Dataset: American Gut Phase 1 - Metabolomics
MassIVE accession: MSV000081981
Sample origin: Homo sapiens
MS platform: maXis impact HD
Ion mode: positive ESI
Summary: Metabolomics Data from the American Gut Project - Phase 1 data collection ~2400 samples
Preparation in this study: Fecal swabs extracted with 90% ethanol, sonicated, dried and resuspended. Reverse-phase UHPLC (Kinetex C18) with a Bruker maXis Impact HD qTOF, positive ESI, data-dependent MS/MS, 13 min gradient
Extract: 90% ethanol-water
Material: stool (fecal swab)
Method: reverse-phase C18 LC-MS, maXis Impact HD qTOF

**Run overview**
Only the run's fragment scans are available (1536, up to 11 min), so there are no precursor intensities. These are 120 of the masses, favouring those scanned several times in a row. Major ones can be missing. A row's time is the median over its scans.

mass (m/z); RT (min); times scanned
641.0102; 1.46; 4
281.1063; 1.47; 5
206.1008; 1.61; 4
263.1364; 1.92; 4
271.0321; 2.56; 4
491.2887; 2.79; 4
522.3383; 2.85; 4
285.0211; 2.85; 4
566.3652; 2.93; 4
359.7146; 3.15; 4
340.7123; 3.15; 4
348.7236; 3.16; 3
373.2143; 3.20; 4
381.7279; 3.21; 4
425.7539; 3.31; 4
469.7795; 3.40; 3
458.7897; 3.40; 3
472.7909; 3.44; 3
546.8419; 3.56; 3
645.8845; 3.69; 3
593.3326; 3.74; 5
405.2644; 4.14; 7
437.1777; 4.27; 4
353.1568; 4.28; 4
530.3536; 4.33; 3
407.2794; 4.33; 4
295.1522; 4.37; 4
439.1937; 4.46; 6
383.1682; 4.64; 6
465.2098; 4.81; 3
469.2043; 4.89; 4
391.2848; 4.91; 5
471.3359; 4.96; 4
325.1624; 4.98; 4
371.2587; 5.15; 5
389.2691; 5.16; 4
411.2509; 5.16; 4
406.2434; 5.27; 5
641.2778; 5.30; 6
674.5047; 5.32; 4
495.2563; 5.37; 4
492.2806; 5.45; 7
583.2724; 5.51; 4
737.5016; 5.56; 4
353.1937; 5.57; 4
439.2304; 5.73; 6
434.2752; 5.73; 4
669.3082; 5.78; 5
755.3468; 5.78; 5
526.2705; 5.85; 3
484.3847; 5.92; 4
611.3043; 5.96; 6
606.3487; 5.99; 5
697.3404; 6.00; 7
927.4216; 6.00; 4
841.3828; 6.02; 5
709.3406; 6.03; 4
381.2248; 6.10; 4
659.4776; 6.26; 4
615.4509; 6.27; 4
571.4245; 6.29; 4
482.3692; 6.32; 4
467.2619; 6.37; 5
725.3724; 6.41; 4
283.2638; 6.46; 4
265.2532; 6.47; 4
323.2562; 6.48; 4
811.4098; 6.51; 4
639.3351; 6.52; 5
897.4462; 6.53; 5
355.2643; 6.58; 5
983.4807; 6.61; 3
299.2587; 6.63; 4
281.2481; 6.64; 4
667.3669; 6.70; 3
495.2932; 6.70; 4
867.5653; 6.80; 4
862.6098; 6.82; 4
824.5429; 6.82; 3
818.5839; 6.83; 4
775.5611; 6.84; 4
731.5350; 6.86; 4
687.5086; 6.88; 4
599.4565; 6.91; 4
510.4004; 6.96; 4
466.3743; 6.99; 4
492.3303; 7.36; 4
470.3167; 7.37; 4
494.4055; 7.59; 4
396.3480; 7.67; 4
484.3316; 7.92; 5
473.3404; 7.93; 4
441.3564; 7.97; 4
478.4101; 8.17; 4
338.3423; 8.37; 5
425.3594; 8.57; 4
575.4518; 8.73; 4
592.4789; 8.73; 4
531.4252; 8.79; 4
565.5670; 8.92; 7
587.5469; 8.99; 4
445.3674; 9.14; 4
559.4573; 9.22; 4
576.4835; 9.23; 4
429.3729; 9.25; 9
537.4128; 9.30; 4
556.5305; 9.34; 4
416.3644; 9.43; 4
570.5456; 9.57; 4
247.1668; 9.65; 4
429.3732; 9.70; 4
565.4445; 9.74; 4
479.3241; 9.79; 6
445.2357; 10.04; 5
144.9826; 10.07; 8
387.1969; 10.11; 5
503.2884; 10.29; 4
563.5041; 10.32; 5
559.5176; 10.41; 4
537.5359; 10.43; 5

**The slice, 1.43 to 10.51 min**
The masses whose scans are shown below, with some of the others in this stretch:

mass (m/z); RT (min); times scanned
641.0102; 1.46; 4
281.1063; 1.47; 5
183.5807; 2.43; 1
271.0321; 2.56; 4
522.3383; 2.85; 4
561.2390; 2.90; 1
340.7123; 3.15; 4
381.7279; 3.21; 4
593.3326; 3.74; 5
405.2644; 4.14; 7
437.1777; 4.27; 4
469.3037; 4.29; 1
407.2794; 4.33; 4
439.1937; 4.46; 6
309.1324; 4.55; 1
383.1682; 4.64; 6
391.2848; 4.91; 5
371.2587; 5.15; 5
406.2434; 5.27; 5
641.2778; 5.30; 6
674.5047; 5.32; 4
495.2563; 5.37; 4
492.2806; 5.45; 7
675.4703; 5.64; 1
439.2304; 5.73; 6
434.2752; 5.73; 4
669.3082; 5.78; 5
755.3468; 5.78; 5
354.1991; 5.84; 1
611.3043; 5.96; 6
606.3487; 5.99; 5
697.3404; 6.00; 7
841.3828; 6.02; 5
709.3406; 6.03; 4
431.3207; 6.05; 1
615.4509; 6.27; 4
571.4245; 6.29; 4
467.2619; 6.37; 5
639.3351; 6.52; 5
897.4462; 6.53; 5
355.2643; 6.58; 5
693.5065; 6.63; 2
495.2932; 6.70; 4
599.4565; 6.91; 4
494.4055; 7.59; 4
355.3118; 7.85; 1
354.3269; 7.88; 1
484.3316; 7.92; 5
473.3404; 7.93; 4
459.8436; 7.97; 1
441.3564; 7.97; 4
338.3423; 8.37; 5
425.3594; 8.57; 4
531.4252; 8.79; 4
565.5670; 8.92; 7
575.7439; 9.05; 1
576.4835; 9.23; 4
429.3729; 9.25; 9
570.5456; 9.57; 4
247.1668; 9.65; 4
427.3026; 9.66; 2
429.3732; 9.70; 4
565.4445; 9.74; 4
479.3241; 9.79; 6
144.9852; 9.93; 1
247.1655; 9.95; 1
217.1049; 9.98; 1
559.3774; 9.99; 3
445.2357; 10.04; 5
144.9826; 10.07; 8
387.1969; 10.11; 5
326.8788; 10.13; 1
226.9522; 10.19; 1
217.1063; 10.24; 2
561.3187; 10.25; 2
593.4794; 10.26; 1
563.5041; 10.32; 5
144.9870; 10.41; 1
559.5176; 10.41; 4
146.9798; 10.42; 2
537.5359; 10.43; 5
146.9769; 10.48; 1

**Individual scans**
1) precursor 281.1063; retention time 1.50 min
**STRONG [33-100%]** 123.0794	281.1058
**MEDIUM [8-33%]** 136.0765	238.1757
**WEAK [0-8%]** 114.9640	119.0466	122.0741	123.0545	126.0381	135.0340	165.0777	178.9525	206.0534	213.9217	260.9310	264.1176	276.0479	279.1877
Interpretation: [M+H]+ of C12H16N4O2S; best candidate, uncertain: Cc1ncc(Cn2c(C)c(CCO)sc2=O)c(N)n1. A better scan would help confirm this. (p = 0.59).
Fragment ions:
  281.1058 = precursor
  165.0777 = C7H9N4O+
  123.0794 = C8H11O+
  123.0545 = C6H7N2O+
  122.0741 = C3H12N3S+
  119.0466 = C6H5N3+•
Candidates for C12H16N4O2S [M+H]+, with the chance of each:
  Cc1ncc(Cn2c(C)c(CCO)sc2=O)c(N)n1 0.59
  not listed 0.41

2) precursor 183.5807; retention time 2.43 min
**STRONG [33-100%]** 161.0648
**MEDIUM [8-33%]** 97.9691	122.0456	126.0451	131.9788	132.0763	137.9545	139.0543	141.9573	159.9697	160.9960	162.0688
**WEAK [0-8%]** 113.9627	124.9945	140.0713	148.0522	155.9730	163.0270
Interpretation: No formula scored well. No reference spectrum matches.

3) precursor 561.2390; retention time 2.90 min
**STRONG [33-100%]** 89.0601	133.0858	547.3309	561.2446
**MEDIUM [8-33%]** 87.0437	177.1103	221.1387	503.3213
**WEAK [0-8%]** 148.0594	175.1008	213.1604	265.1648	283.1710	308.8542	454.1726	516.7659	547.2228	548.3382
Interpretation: By mass alone: 89.0601 C4H9O2+, 87.0437 C4H7O2+. Often a marker: 89.0601 (polyethylene glycol unit); isomers are possible. No formula scored well. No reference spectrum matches.

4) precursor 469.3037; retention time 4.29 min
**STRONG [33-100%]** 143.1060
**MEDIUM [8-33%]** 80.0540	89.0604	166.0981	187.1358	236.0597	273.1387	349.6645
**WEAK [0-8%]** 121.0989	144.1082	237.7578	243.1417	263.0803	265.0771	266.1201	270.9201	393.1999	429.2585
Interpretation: Best ion formula, uncertain: C22H45O10+. A better scan would help confirm this. (p = 0.89).
Fragment ions:
  143.1060 = C8H15O2+
  89.0604 = C4H9O2+

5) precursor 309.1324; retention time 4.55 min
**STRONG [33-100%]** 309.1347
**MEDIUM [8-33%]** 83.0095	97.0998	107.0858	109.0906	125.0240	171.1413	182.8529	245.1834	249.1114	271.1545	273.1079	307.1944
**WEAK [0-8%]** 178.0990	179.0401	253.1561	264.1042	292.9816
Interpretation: Neutral losses: C2H4O2 to 249.1114. By mass alone: 125.0240 C6H5O3+, 107.0858 C8H11+. No formula scored well. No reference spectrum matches.

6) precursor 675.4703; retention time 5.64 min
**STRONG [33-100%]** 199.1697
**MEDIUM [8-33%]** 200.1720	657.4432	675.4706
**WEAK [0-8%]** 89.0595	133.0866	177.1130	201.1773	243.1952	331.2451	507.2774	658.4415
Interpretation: [M+NH4]+ of C32H64O13; best candidate, uncertain: CCCCCCCCCC(=O)OCCOCCOCCOCCOCCOCCOCCOCCOCCOCCOCCO. The selected precursor is its M+1 isotope peak. (p = 0.60)

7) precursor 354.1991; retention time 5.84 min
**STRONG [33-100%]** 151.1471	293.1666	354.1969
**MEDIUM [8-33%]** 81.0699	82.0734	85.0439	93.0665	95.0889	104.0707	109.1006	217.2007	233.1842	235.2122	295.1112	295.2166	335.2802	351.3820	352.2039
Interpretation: By mass alone: 151.1471 C11H19+, 109.1006 C8H13+, 104.0707 C4H10NO2+, 81.0699 C6H9+. No formula scored well. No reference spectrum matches.

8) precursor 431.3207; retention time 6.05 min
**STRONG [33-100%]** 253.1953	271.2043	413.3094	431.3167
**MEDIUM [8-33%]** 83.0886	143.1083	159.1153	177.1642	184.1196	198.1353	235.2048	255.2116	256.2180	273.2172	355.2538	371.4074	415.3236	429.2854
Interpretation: Neutral losses: H2O to 413.3094. No formula scored well. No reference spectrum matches.

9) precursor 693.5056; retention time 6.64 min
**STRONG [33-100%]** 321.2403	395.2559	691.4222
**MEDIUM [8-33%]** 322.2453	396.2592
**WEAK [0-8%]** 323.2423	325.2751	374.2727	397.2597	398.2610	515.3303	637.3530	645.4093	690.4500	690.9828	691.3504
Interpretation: Best ion formula, uncertain: C42H70NaO6+. (p = 0.65)

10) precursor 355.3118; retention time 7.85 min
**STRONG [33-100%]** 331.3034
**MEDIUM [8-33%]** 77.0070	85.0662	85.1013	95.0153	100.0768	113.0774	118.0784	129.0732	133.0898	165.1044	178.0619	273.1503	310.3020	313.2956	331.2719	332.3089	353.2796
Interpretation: By mass alone: 85.1013 C6H13+. No formula scored well. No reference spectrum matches.

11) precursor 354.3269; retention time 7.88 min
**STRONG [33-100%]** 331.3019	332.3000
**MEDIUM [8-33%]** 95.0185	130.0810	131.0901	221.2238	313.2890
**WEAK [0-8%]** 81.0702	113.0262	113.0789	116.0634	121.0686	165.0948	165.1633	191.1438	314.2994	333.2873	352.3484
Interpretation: By mass alone: 81.0702 C6H9+. No formula scored well. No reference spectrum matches.

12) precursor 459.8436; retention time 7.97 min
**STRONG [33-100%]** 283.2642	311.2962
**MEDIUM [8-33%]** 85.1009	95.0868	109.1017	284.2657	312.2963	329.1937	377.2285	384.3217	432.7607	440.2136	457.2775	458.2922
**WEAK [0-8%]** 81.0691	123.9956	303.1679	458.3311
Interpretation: By mass alone: 109.1017 C8H13+, 85.1009 C6H13+, 81.0691 C6H9+. No formula scored well. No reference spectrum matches.

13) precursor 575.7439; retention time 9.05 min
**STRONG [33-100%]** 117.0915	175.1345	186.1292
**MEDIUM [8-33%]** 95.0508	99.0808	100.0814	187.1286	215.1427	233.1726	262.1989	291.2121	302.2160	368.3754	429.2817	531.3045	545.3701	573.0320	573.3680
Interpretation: By mass alone: 117.0915 C6H13O2+, 99.0808 C6H11O+. No formula scored well. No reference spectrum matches.

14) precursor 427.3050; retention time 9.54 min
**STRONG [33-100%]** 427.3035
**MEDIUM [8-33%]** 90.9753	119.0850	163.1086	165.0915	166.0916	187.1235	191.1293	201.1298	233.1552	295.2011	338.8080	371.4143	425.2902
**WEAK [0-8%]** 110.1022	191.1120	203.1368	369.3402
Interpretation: By mass alone: 165.0915 C10H13O2+, 119.0850 C9H11+. No formula scored well. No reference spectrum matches.

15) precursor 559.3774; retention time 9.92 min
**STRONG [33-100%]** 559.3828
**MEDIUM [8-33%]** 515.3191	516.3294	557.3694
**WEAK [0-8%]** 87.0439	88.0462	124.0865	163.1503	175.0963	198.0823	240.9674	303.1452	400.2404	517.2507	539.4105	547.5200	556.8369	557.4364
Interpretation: By mass alone: 124.0865 C6H10N3+, 87.0439 C4H7O2+. No formula scored well. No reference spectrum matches.

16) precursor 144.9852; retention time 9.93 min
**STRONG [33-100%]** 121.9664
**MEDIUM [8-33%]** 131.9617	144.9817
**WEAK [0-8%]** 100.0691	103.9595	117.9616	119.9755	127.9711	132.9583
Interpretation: Best ion formula, uncertain: C5H2N2NaS+. Much of the strong signal is not assigned to this ion.

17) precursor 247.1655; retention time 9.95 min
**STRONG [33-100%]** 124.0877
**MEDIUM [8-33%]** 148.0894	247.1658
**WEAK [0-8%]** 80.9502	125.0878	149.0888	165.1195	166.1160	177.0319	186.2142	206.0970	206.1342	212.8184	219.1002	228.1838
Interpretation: Best ion formula, uncertain: C12H19N6+. A better scan would help confirm this.

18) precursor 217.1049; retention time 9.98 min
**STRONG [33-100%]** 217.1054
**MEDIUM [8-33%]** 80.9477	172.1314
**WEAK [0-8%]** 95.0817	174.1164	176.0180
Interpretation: Likely inorganic or metal-containing ion. A better scan would help confirm this. (p = 0.74)

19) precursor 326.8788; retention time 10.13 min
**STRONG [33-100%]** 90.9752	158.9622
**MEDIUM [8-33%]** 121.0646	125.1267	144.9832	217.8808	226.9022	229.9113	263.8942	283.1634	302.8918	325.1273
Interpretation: Likely inorganic or metal-containing ion. (p = 0.65)

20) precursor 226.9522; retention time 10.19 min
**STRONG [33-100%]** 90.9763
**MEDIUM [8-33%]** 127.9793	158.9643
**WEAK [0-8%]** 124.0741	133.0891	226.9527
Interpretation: Likely salt cluster ion. A better scan would help confirm this. (p = 0.94)

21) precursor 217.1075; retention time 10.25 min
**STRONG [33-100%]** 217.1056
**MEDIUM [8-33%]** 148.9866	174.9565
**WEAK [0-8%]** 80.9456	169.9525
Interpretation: Likely inorganic or metal-containing ion. A better scan would help confirm this. (p = 0.78)

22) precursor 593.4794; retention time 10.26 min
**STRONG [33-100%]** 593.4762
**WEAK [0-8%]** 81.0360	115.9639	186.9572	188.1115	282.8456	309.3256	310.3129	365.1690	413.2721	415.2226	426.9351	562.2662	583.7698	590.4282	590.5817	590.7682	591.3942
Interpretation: Best ion formula, uncertain: C36H65O6+. A better scan would help confirm this.

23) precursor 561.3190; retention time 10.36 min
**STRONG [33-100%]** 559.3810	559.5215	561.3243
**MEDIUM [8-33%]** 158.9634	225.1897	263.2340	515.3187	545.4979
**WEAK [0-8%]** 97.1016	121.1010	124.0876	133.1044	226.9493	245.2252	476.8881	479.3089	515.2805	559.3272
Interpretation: By mass alone: 121.1010 C9H13+, 97.1016 C7H13+. No formula scored well. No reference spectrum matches.

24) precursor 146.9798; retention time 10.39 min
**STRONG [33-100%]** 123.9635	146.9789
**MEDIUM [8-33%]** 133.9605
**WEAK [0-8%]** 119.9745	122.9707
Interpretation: Likely inorganic or metal-containing ion. (p = 0.80)

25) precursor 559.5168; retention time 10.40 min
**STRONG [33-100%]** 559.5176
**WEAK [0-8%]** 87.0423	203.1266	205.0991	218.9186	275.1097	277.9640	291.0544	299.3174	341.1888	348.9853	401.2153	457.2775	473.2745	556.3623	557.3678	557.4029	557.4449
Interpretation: Best ion formula, uncertain: C34H68N2NaO2+. This ion alone may not settle the call.

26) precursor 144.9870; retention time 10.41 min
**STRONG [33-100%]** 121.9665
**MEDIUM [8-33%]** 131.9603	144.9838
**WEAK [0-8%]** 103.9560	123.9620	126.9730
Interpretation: Likely inorganic or metal-containing ion. (p = 0.80)

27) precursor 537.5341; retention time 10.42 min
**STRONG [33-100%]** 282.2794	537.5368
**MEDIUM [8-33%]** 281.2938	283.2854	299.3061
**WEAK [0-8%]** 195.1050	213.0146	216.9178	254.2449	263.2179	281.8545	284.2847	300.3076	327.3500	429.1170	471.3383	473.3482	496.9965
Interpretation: [M+H]+ of C34H68N2O2; a weak lead is N-[2-(hexadecanoylamino)ethyl]hexadecanamide, CCCCCCCCCCCCCCCC(=O)NCCNC(=O)CCCCCCCCCCCCCCC or something close to it. (p = 0.66).
Fragment ions:
  537.5368 = precursor
  299.3061 = C18H39N2O+
  282.2794 = C18H36NO+
  281.2938 = C18H37N2+

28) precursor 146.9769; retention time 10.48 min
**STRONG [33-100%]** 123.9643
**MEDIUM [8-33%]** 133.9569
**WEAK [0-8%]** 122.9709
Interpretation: Likely inorganic or metal-containing ion. (p = 0.80)

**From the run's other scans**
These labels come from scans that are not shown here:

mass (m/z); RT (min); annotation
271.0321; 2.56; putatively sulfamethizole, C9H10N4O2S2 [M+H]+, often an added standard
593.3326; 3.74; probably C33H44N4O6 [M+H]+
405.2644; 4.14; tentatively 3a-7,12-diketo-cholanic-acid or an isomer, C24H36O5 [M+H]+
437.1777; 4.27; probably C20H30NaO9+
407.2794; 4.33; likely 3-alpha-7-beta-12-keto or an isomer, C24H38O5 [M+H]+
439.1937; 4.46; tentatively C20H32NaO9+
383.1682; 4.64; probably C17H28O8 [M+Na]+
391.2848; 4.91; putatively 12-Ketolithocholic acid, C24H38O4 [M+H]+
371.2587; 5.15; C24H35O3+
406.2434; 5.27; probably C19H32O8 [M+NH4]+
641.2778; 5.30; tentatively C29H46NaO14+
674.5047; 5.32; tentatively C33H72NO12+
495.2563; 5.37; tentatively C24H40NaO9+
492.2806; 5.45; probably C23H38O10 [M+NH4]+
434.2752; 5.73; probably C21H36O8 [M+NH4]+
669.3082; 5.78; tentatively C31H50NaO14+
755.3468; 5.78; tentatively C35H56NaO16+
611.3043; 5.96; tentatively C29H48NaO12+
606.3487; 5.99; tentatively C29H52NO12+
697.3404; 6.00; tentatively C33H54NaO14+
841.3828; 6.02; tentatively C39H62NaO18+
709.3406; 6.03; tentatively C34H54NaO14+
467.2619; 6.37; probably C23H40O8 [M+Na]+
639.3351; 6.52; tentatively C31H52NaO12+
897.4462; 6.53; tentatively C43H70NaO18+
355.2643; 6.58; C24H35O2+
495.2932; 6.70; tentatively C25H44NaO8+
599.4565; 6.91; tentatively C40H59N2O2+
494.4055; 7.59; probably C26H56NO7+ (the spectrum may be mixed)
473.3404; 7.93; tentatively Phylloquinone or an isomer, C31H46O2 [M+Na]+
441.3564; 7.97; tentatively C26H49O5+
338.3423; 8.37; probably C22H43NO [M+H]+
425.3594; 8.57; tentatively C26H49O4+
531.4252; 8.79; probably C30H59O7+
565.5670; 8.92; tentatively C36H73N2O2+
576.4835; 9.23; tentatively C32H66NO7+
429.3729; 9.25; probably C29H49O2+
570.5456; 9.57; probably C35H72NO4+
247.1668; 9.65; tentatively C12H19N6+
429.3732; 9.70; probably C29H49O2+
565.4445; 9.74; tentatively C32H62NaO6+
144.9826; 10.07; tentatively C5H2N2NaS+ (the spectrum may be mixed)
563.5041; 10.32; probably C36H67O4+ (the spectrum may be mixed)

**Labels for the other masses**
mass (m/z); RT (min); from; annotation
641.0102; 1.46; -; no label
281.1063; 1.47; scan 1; tentatively Cc1ncc(Cn2c(C)c(CCO)sc2=O)c(N)n1, C12H16N4O2S [M+H]+
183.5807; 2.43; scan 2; no label
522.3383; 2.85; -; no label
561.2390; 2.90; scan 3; no label
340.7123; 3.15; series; likely a PEG-type polymer or detergent, one of a series with steps of C2H4O
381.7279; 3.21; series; likely a PEG-type polymer or detergent, one of a series with steps of C2H4O
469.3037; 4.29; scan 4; tentatively C22H45O10+
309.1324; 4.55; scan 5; no label
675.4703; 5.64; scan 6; perhaps an isotope peak of C32H68NO13+
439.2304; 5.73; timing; probably [M+Na]+ of the molecule that gives 434.2752 (C21H36O8)
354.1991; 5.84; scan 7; no label
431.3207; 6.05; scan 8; no label
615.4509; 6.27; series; likely a PEG-type polymer or detergent, one of a series with steps of C2H4O
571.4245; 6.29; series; likely a PEG-type polymer or detergent, one of a series with steps of C2H4O
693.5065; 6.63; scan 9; tentatively C42H70NaO6+
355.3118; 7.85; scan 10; no label
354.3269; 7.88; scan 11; no label
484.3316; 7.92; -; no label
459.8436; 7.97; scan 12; no label
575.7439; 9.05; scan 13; no label
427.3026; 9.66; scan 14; no label
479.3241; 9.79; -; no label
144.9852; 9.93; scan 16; tentatively C5H2N2NaS+ (the spectrum may be mixed)
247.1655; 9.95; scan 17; tentatively C12H19N6+
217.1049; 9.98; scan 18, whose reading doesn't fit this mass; no label
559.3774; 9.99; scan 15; no label
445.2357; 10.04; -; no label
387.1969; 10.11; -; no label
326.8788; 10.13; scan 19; probably an inorganic or metal-containing ion
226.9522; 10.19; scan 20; probably a salt cluster ion
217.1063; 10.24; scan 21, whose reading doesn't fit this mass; no label
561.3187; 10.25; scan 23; no label
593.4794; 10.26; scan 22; tentatively C36H65O6+
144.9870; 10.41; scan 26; probably an inorganic or metal-containing ion
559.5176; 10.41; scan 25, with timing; probably [M+Na]+ of the molecule that gives 537.5359 (tentatively N-[2-(hexadecanoylamino)ethyl]hexadecanamide or an isomer), usually a lab contaminant
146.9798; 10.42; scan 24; probably an inorganic or metal-containing ion
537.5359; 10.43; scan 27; tentatively N-[2-(hexadecanoylamino)ethyl]hexadecanamide or an isomer, C34H68N2O2 [M+H]+, usually a lab contaminant
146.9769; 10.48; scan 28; probably an inorganic or metal-containing ion

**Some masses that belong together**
- At 5.73 min, 2 masses probably come from one molecule, C21H36O8: 434.2752 [M+NH4]+ and 439.2304 [M+Na]+.
- At 10.43 min, 2 masses probably come from one molecule, tentatively N-[2-(hexadecanoylamino)ethyl]hexadecanamide or an isomer (C34H68N2O2), usually a lab contaminant: 537.5359 [M+H]+ and 559.5176 [M+Na]+.